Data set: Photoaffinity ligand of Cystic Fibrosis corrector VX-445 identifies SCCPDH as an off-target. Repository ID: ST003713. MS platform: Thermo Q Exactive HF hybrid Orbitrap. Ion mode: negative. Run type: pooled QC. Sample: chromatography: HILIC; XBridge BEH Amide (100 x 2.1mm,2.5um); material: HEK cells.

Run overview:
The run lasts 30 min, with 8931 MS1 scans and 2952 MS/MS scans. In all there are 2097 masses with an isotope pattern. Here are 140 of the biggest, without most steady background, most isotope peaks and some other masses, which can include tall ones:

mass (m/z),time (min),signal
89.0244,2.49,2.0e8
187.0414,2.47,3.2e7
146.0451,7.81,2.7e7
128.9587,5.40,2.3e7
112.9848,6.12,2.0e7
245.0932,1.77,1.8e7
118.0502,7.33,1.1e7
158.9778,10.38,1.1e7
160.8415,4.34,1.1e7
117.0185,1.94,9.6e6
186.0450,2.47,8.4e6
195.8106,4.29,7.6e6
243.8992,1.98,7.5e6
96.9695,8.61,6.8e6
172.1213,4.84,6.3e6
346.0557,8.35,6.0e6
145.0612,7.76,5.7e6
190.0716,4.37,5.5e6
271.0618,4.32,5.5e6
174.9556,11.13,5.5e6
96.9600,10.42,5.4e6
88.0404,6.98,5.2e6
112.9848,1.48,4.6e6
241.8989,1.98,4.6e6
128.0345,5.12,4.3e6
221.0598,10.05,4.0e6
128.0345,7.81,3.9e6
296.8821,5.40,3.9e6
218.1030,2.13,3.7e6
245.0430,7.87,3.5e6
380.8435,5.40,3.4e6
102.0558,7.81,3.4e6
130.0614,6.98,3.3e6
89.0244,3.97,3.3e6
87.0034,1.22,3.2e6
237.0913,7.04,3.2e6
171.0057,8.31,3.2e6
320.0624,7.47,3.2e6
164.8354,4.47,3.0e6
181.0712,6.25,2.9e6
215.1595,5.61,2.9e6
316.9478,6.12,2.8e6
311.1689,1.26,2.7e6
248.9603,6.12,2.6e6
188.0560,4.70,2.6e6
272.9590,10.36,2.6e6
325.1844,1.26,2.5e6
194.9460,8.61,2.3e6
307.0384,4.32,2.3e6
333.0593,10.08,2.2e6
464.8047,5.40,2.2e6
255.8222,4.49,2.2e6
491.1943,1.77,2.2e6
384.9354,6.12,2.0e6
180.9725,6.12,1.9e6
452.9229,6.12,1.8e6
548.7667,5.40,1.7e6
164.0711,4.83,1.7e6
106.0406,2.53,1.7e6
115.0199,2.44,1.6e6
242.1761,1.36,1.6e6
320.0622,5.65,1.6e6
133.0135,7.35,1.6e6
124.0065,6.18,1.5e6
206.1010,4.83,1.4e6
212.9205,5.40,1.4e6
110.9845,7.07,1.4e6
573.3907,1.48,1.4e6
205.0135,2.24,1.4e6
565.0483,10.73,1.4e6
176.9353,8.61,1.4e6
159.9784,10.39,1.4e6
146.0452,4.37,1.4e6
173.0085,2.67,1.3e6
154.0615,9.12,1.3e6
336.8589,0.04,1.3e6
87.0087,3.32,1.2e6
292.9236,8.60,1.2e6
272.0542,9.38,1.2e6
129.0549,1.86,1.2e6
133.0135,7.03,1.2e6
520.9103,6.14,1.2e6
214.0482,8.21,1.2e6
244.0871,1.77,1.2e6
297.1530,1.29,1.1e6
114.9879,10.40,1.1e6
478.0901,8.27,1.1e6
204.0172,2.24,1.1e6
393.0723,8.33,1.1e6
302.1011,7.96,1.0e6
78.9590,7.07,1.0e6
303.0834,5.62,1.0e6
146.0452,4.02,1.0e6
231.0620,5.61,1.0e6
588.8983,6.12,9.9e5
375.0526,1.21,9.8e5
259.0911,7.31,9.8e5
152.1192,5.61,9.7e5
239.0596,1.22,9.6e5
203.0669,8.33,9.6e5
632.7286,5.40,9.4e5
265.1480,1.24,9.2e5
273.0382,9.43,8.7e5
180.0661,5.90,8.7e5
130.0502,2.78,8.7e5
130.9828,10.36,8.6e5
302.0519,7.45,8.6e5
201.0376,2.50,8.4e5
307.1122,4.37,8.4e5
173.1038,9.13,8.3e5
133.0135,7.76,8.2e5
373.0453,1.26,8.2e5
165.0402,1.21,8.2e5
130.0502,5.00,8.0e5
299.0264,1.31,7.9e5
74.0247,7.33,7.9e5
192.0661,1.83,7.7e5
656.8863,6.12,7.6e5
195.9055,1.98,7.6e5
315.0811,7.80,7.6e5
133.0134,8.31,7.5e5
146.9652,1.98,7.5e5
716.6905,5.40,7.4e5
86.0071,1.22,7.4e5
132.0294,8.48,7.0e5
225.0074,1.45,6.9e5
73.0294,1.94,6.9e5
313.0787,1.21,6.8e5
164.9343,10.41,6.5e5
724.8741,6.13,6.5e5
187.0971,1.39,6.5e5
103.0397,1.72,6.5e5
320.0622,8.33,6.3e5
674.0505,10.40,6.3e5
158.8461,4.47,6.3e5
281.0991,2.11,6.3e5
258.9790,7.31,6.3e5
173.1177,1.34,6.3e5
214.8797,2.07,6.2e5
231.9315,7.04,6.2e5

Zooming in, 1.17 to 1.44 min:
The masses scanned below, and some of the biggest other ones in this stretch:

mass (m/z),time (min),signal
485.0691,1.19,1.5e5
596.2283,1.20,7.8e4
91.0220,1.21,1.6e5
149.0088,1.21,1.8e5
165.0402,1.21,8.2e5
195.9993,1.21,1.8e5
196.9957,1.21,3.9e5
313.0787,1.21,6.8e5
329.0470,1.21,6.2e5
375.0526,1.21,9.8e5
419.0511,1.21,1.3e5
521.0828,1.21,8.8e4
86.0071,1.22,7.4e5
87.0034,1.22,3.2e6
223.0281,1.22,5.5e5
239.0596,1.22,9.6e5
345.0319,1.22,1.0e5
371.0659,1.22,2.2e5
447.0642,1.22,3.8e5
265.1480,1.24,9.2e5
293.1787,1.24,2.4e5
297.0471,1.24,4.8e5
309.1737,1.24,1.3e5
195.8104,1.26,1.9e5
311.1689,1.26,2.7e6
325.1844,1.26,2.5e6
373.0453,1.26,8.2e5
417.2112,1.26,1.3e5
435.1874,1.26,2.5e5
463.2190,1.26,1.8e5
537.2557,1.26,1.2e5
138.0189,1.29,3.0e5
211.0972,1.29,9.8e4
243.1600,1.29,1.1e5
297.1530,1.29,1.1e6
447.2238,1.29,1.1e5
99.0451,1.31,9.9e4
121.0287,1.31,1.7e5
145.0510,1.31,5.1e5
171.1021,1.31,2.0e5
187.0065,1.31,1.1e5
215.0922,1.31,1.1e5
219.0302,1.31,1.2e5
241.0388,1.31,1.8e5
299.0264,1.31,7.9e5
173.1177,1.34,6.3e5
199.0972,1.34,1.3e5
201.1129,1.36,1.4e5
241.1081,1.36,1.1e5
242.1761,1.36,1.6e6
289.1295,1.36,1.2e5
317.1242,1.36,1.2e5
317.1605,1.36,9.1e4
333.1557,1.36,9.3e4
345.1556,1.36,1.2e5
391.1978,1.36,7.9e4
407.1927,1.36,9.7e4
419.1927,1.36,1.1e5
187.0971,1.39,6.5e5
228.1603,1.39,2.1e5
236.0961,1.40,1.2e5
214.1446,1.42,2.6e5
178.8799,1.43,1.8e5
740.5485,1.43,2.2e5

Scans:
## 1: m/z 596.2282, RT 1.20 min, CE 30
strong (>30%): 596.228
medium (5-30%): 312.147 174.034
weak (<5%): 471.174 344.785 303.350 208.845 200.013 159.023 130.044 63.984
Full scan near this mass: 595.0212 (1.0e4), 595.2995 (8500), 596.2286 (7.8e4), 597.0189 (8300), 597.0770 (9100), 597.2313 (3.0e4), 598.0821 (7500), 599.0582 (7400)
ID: [M-H]- of C26H34F3N7O4S: Elexacaftor, Cc1nn(C)cc1S(=O)(=O)NC(=O)c1ccc(-n2ccc(OCC(C)(C)C(F)(F)F)n2)nc1N1CC(C)CC1(C)C. (p = 0.90).
Ranked candidates for C26H34F3N7O4S [M-H]-: Elexacaftor, Cc1nn(C)cc1S(=O)(=O)NC(=O)c1ccc(-n2ccc(OCC(C)(C)C(F)(F)F)n2)nc1N1CC(C)CC1(C)C, p=0.90 | other, p=0.10

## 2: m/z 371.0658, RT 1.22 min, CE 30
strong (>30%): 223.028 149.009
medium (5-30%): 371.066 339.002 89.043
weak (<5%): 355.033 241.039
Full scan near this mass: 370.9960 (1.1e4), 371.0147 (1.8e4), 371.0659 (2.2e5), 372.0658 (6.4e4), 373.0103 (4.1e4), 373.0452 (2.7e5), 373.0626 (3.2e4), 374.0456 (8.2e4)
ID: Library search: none. Candidate ion formulas, none certain: C13H15N4O7S- 0.28; C16H14F3N2O3S- 0.22; C12H19O11S- 0.08.

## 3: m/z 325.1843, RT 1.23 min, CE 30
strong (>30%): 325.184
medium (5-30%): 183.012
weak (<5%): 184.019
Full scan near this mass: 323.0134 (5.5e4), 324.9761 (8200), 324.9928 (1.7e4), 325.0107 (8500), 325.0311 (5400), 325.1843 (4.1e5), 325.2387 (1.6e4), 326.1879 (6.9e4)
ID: Ion C18H29O3S-, likely [M-H]- of C18H30O3S; structure open. (p = 1.00). Class: Benzene and substituted derivatives.
Assigned peaks: 183.012 = C8H7O3S- loss of C10H22 | 325.184 = C18H29O3S- (precursor)
Ranked candidates for C18H30O3S [M-H]-: 4-dodecan-3-ylbenzenesulfonic acid, CCCCCCCCCC(CC)c1ccc(S(=O)(=O)O)cc1, p=0.17 | 4-dodecan-6-ylbenzenesulfonic acid, CCCCCCC(CCCCC)c1ccc(S(=O)(=O)O)cc1, p=0.12 | 4-dodecan-2-ylbenzenesulfonic acid, CCCCCCCCCCC(C)c1ccc(S(=O)(=O)O)cc1, p=0.06 | Dodecylbenzenesulfonic acid, CCCCCCCCCCCCc1ccc(S(=O)(=O)O)cc1, p=0.05 | other, p=0.60

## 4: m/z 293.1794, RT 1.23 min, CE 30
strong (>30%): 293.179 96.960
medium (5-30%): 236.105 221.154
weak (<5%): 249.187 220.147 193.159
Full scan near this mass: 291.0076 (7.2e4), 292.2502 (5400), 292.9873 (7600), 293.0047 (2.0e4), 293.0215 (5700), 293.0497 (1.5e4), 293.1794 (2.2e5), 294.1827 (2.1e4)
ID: Ion C14H29O4S-, likely [M-H]- of C14H30O4S; structure open. (p = 0.78).
Assigned peaks: 96.960 = HO4S- loss of C14H28 | 193.159 = C13H21O- | 221.154 = C14H21O2- | 293.179 = C14H29O4S- (precursor)
Ranked candidates for C14H30O4S [M-H]-: Myristyl sulfate, CCCCCCCCCCCCCCOS(=O)(=O)O, p=0.14 | sodium-tetradecyl-sulfate, CCCCC(CC)CCC(CC(C)C)OS(=O)(=O)O, p=0.13 | other, p=0.73

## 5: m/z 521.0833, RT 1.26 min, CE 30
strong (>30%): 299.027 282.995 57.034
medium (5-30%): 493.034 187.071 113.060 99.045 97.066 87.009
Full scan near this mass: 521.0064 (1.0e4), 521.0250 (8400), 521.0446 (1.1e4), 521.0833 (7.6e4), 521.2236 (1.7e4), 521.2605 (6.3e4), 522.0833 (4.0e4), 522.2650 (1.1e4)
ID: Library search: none. No formula scored well. The spectrum may be mixed.

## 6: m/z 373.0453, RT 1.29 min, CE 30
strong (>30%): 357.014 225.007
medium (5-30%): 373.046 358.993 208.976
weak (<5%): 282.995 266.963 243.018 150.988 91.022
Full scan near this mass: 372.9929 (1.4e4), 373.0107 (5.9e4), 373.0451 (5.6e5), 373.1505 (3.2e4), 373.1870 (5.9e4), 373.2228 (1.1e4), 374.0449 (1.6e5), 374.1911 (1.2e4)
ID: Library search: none. Candidate ion formulas, none certain: C12H13N4O8S- 0.23.

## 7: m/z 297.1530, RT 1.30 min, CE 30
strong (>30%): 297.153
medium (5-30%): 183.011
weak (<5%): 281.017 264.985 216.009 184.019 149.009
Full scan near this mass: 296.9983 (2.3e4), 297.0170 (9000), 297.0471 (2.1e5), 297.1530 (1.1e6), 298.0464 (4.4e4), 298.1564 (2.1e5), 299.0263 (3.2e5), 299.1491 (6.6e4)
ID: Tentatively 4-decan-3-ylbenzenesulfonic acid, CCCCCCCC(CC)c1ccc(S(=O)(=O)O)cc1 or a related isomer (C16H26O3S, [M-H]-). (p = 0.51).
Assigned peaks: 183.011 = C8H7O3S- loss of C8H18 | 297.153 = C16H25O3S- (precursor)
Ranked candidates for C16H26O3S [M-H]-: 4-decan-3-ylbenzenesulfonic acid, CCCCCCCC(CC)c1ccc(S(=O)(=O)O)cc1, p=0.08 | 4-decan-2-ylbenzenesulfonic acid, CCCCCCCCC(C)c1ccc(S(=O)(=O)O)cc1, p=0.03 | other, p=0.89

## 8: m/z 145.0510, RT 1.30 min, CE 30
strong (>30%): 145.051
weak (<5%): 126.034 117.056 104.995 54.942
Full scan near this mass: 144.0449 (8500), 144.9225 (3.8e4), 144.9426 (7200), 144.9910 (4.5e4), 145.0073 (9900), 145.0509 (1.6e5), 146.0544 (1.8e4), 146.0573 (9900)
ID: Ion formula probably C6H9O4-.

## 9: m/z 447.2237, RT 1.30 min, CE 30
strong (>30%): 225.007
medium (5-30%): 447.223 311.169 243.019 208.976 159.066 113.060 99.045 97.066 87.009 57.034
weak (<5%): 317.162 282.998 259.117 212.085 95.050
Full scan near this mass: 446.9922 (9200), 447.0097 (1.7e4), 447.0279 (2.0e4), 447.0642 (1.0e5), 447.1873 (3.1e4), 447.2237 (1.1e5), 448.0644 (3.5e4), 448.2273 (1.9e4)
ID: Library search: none. No formula scored well. The spectrum may be mixed.

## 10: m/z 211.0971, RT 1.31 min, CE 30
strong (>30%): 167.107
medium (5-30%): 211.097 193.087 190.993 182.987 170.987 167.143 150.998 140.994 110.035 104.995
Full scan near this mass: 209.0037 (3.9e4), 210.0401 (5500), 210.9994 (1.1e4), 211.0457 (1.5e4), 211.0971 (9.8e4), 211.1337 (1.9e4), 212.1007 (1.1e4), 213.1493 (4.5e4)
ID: Ion formula probably C11H15O4-. (p = 0.63).
Assigned peaks: 167.107 = C10H15O2- loss of CO2 | 193.087 = C11H13O3- loss of H2O | 211.097 = C11H15O4- (precursor)
Ranked candidates for C11H16O4 [M-H]-: Methylenolactocin, C=C1C(=O)OC(CCCCC)C1C(=O)O, p=0.15 | 4-pentyl-3,3a,4,6a-tetrahydrofuro[2,3-c]furan-2,6-dione, CCCCCC1OC(=O)C2OC(=O)CC12, p=0.07 | other, p=0.78

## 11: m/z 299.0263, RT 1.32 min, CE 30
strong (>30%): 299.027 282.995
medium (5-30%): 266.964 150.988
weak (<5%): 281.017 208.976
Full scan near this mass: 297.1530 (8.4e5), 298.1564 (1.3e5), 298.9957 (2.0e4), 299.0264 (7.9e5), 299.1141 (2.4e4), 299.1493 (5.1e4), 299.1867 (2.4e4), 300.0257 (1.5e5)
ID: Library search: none. Candidate ion formulas, none certain: C7H12N2O9P- 0.16.

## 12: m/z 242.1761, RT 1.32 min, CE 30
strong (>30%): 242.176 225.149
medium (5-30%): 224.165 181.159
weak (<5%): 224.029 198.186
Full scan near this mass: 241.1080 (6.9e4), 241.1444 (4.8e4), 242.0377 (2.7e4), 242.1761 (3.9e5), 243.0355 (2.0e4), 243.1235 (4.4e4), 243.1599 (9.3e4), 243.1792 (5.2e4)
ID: Ion C13H24NO3-, likely [M-H]- of C13H25NO3; structure open. (p = 1.00). Class: Fatty Acyls.
Assigned peaks: 181.159 = C12H21O- loss of CH3NO2 | 198.186 = C12H24NO- loss of CO2 | 224.165 = C13H22NO2- loss of H2O | 225.149 = C13H21O3- loss of NH3 | 242.176 = C13H24NO3- (precursor)
Ranked candidates for C13H25NO3 [M-H]-: 13-amino-13-oxotridecanoic acid, NC(=O)CCCCCCCCCCCC(=O)O (in silico), p=0.17 | other, p=0.83

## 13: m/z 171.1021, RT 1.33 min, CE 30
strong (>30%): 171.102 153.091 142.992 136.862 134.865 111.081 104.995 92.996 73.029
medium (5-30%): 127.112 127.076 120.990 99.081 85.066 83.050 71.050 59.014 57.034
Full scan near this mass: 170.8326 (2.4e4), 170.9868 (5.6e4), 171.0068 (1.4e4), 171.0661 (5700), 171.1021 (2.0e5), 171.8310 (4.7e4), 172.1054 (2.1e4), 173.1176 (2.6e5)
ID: Ion formula probably C9H15O3-. (p = 0.86).
Assigned peaks: 57.034 = C3H5O- loss of C6H10O2 | 59.014 = C2H3O2- loss of C7H12O | 71.050 = C4H7O- loss of C5H8O2 | 73.029 = C3H5O2- loss of C6H10O | 83.050 = C5H7O- loss of C4H8O2 | 85.066 = C5H9O- loss of C4H6O2 | 99.081 = C6H11O- loss of C3H4O2 | 111.081 = C7H11O- loss of C2H4O2 | 127.076 = C7H11O2- loss of C2H4O | 127.112 = C8H15O- loss of CO2 | 153.091 = C9H13O2- loss of H2O | 171.102 = C9H15O3- (precursor)

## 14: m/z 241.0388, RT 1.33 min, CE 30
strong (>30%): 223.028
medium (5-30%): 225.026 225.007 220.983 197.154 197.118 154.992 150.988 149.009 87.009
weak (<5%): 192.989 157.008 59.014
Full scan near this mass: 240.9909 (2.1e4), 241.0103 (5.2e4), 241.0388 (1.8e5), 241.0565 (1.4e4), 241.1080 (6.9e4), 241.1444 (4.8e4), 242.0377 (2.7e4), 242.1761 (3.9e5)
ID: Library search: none. Candidate ion formulas, none certain: C7H13O7S- 0.30. Mass differences fit H2O to 223.028. The spectrum may be mixed.

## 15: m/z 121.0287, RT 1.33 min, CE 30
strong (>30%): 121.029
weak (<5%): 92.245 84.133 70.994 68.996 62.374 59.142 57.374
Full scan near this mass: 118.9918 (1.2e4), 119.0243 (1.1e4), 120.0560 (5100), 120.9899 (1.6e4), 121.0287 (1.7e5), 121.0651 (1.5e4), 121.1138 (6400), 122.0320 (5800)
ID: The ion is C7H5O2-. A better scan would help confirm this.

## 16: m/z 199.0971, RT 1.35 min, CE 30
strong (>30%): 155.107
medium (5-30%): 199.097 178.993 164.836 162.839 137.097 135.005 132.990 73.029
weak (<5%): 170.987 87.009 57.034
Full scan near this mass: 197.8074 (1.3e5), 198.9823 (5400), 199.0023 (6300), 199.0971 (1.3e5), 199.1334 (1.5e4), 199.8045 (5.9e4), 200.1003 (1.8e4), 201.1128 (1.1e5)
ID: The ion is C10H15O4-. (p = 1.00).
Assigned peaks: 73.029 = C3H5O2- loss of C7H10O2 | 137.097 = C9H13O- loss of CH2O3 | 155.107 = C9H15O2- loss of CO2 | 199.097 = C10H15O4- (precursor)

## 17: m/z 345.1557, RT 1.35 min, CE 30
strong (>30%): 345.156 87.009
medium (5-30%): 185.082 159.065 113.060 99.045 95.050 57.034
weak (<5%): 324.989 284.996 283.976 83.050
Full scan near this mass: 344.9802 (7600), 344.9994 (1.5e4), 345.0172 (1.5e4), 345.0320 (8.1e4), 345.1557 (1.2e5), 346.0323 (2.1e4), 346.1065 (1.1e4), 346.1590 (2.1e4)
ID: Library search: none. Candidate ion formulas, none certain: C16H25O8- 0.76. Assuming C16H25O8-: fragment formulas: 185.082 C9H13O4-, 159.065 C7H11O4-, 113.060 C6H9O2-, 99.045 C5H7O2-, 95.050 C6H7O-, 87.009 C3H3O3-, 57.034 C3H5O-. The spectrum may be mixed.

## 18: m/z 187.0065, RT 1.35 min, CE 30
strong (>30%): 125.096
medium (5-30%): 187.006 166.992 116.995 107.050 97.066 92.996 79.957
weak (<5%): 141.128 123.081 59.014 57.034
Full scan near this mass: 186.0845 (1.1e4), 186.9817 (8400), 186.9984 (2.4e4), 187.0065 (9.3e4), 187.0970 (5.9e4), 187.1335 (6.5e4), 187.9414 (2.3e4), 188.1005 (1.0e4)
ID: Ion C7H7O4S-, likely [M-H]- of C7H8O4S; structure open. Some main peaks are unassigned, so the spectrum may be mixed. The spectrum may be mixed.

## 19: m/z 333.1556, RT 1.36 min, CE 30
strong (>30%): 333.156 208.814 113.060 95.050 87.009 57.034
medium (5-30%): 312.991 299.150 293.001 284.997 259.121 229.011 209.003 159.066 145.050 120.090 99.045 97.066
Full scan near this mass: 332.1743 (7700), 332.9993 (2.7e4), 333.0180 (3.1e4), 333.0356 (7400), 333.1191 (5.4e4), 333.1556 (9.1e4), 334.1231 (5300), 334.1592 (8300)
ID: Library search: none. Candidate ion formulas, none certain: C15H25O8- 0.60; C16H21N4O4- 0.26. Assuming C15H25O8-: assigned product ions: 159.066 C7H11O4-, 145.050 C6H9O4-, 113.060 C6H9O2-, 99.045 C5H7O2-, 97.066 C6H9O-, 95.050 C6H7O-, 87.009 C3H3O3-, 57.034 C3H5O-. The spectrum may be mixed.

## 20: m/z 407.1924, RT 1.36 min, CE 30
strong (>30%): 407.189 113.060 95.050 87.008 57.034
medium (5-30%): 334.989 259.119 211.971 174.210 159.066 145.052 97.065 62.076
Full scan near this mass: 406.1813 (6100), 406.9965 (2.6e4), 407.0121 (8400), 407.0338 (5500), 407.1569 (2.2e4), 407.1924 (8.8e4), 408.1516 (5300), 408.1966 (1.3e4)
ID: Ion formula probably C18H31O10-. A better scan would help confirm this. (p = 0.78).
Assigned peaks: 57.034 = C3H5O- | 87.008 = C3H3O3- | 95.050 = C6H7O- | 97.065 = C6H9O- | 113.060 = C6H9O2- | 145.052 = C6H9O4- | 159.066 = C7H11O4- | 259.119 = C12H19O6- loss of C6H12O4 | 407.189 = C18H31O10- (precursor)

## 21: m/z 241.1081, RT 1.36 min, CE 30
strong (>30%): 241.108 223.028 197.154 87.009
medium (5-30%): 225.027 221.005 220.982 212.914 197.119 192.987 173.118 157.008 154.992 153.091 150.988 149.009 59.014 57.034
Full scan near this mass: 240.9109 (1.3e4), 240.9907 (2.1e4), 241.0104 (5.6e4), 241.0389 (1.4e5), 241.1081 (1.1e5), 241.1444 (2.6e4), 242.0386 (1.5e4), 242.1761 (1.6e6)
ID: Ion formula probably C12H17O5-. Another ion of the same compound would help confirm this. The spectrum may be mixed.

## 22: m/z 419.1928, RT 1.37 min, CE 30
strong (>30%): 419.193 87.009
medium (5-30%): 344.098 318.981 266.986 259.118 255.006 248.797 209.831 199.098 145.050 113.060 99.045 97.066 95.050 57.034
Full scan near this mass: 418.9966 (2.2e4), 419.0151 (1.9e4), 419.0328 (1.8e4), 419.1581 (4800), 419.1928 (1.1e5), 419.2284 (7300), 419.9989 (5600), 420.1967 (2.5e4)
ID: Ion formula probably C19H31O10-. The call may need more than this one scan. (p = 0.77).
Assigned peaks: 57.034 = C3H5O- | 87.009 = C3H3O3- | 95.050 = C6H7O- | 97.066 = C6H9O- | 99.045 = C5H7O2- | 113.060 = C6H9O2- | 145.050 = C6H9O4- | 199.098 = C10H15O4- | 259.118 = C12H19O6- loss of C7H12O4 | 419.193 = C19H31O10- (precursor)

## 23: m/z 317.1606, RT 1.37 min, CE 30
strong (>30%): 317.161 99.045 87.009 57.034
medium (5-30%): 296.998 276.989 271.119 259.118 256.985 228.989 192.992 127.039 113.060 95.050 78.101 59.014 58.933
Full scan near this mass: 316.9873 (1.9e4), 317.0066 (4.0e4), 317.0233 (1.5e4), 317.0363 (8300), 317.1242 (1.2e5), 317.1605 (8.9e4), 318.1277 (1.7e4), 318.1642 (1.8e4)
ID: Ion formula probably C15H25O7-. The call may need more than this one scan. (p = 0.69) The spectrum may be mixed.
Assigned peaks: 57.034 = C3H5O- | 59.014 = C2H3O2- | 87.009 = C3H3O3- | 95.050 = C6H7O- | 99.045 = C5H7O2- | 113.060 = C6H9O2- | 127.039 = C6H7O3- loss of C9H18O4 | 259.118 = C12H19O6- loss of C3H6O | 271.119 = C13H19O6- loss of C2H6O | 317.161 = C15H25O7- (precursor)

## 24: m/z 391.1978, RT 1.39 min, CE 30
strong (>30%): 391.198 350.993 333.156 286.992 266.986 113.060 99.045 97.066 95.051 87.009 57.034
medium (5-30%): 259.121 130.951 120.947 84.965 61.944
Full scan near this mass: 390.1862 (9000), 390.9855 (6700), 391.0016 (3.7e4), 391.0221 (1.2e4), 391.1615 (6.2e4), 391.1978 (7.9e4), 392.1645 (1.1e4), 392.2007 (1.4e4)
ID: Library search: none. No formula scored well. The spectrum may be mixed.

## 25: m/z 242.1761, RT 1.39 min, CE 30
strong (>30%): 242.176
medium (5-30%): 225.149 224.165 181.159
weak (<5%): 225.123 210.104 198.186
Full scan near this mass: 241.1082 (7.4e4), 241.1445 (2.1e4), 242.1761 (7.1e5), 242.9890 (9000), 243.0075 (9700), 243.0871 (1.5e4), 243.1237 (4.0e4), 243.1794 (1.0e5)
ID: Ion C13H24NO3-, likely [M-H]- of C13H25NO3; structure open. (p = 1.00). Class: Fatty Acyls.
Assigned peaks: 181.159 = C12H21O- loss of CH3NO2 | 198.186 = C12H24NO- loss of CO2 | 224.165 = C13H22NO2- loss of H2O | 225.149 = C13H21O3- loss of NH3 | 242.176 = C13H24NO3- (precursor)
Ranked candidates for C13H25NO3 [M-H]-: 13-amino-13-oxotridecanoic acid, NC(=O)CCCCCCCCCCCC(=O)O (in silico), p=0.17 | other, p=0.83

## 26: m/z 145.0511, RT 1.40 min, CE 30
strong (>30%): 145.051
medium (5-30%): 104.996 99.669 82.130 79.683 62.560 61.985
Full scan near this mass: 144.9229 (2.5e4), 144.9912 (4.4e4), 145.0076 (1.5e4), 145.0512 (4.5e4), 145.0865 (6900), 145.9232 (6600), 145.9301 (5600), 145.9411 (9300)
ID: The ion is C6H9O4-. A better scan would help confirm this. The spectrum may be mixed.

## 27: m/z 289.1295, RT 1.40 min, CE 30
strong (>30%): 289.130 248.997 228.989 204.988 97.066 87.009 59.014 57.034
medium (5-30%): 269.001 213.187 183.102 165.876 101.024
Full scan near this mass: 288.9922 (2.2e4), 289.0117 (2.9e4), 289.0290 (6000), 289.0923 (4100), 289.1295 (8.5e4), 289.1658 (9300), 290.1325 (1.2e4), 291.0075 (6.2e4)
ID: Ion formula probably C13H21O7-. The call may need more than this one scan.

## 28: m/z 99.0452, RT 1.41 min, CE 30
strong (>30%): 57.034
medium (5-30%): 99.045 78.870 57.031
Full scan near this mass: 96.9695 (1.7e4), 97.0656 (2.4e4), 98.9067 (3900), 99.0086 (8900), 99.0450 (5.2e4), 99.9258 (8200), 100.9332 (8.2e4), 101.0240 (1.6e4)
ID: The ion is C5H7O2-. (p = 0.93).
Assigned peaks: 57.034 = C3H5O- loss of C2H2O | 99.045 = C5H7O2- (precursor)
Ranked candidates for C5H8O2 [M-H]-: 4-hydroxypent-4-enal, C=C(O)CCC=O, p=0.11 | Acetylacetone, CC(=O)CC(C)=O, p=0.07 | 4-hydroxy-3-penten-2-one, CC(=O)C=C(C)O, p=0.06 | 4-hydroxypent-4-en-2-one, C=C(O)CC(C)=O, p=0.05 | other, p=0.71

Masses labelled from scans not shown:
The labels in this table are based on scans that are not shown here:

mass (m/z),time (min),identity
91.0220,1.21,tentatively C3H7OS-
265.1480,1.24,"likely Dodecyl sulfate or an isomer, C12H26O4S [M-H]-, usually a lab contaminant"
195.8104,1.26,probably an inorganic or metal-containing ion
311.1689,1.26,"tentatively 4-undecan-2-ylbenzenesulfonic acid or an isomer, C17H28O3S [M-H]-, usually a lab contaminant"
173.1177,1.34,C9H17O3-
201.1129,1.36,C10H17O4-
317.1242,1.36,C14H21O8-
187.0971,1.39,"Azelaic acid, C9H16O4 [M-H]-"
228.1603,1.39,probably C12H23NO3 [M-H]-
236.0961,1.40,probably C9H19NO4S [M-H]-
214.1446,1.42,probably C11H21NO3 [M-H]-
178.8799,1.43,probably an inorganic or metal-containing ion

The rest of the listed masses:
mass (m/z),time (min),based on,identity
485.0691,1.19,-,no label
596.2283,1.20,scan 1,"Elexacaftor, C26H34F3N7O4S [M-H]-"
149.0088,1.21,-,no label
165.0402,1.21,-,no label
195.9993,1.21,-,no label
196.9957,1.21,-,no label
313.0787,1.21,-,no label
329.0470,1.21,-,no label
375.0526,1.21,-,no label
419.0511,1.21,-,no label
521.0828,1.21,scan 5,no label
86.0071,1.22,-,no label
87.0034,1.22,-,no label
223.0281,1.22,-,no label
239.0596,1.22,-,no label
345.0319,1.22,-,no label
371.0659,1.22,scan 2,no label
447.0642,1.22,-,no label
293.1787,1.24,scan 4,probably C14H30O4S [M-H]-
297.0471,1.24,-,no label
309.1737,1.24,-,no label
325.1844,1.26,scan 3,probably C18H30O3S [M-H]-
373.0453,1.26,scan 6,no label
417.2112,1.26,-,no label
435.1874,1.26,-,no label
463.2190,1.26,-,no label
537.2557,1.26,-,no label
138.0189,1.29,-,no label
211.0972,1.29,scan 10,tentatively C11H15O4-
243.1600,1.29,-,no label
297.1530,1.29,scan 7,"tentatively 4-decan-3-ylbenzenesulfonic acid or an isomer, C16H26O3S [M-H]-, usually a lab contaminant"
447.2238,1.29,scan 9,no label
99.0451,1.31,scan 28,C5H7O2-
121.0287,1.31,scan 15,probably C7H5O2-
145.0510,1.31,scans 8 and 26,tentatively C6H9O4-
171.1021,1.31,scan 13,tentatively C9H15O3-
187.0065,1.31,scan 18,probably C7H8O4S [M-H]- (the spectrum may be mixed)
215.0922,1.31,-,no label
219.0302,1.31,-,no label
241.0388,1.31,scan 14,no label
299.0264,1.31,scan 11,no label
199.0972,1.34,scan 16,C10H15O4-
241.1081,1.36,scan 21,tentatively C12H17O5- (the spectrum may be mixed)
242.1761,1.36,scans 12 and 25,probably C13H25NO3 [M-H]-
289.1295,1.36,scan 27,tentatively C13H21O7-
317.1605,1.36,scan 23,tentatively C15H25O7- (the spectrum may be mixed)
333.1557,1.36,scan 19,no label
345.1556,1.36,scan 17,no label
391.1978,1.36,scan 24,no label
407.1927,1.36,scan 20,tentatively C18H31O10-
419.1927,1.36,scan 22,tentatively C19H31O10-
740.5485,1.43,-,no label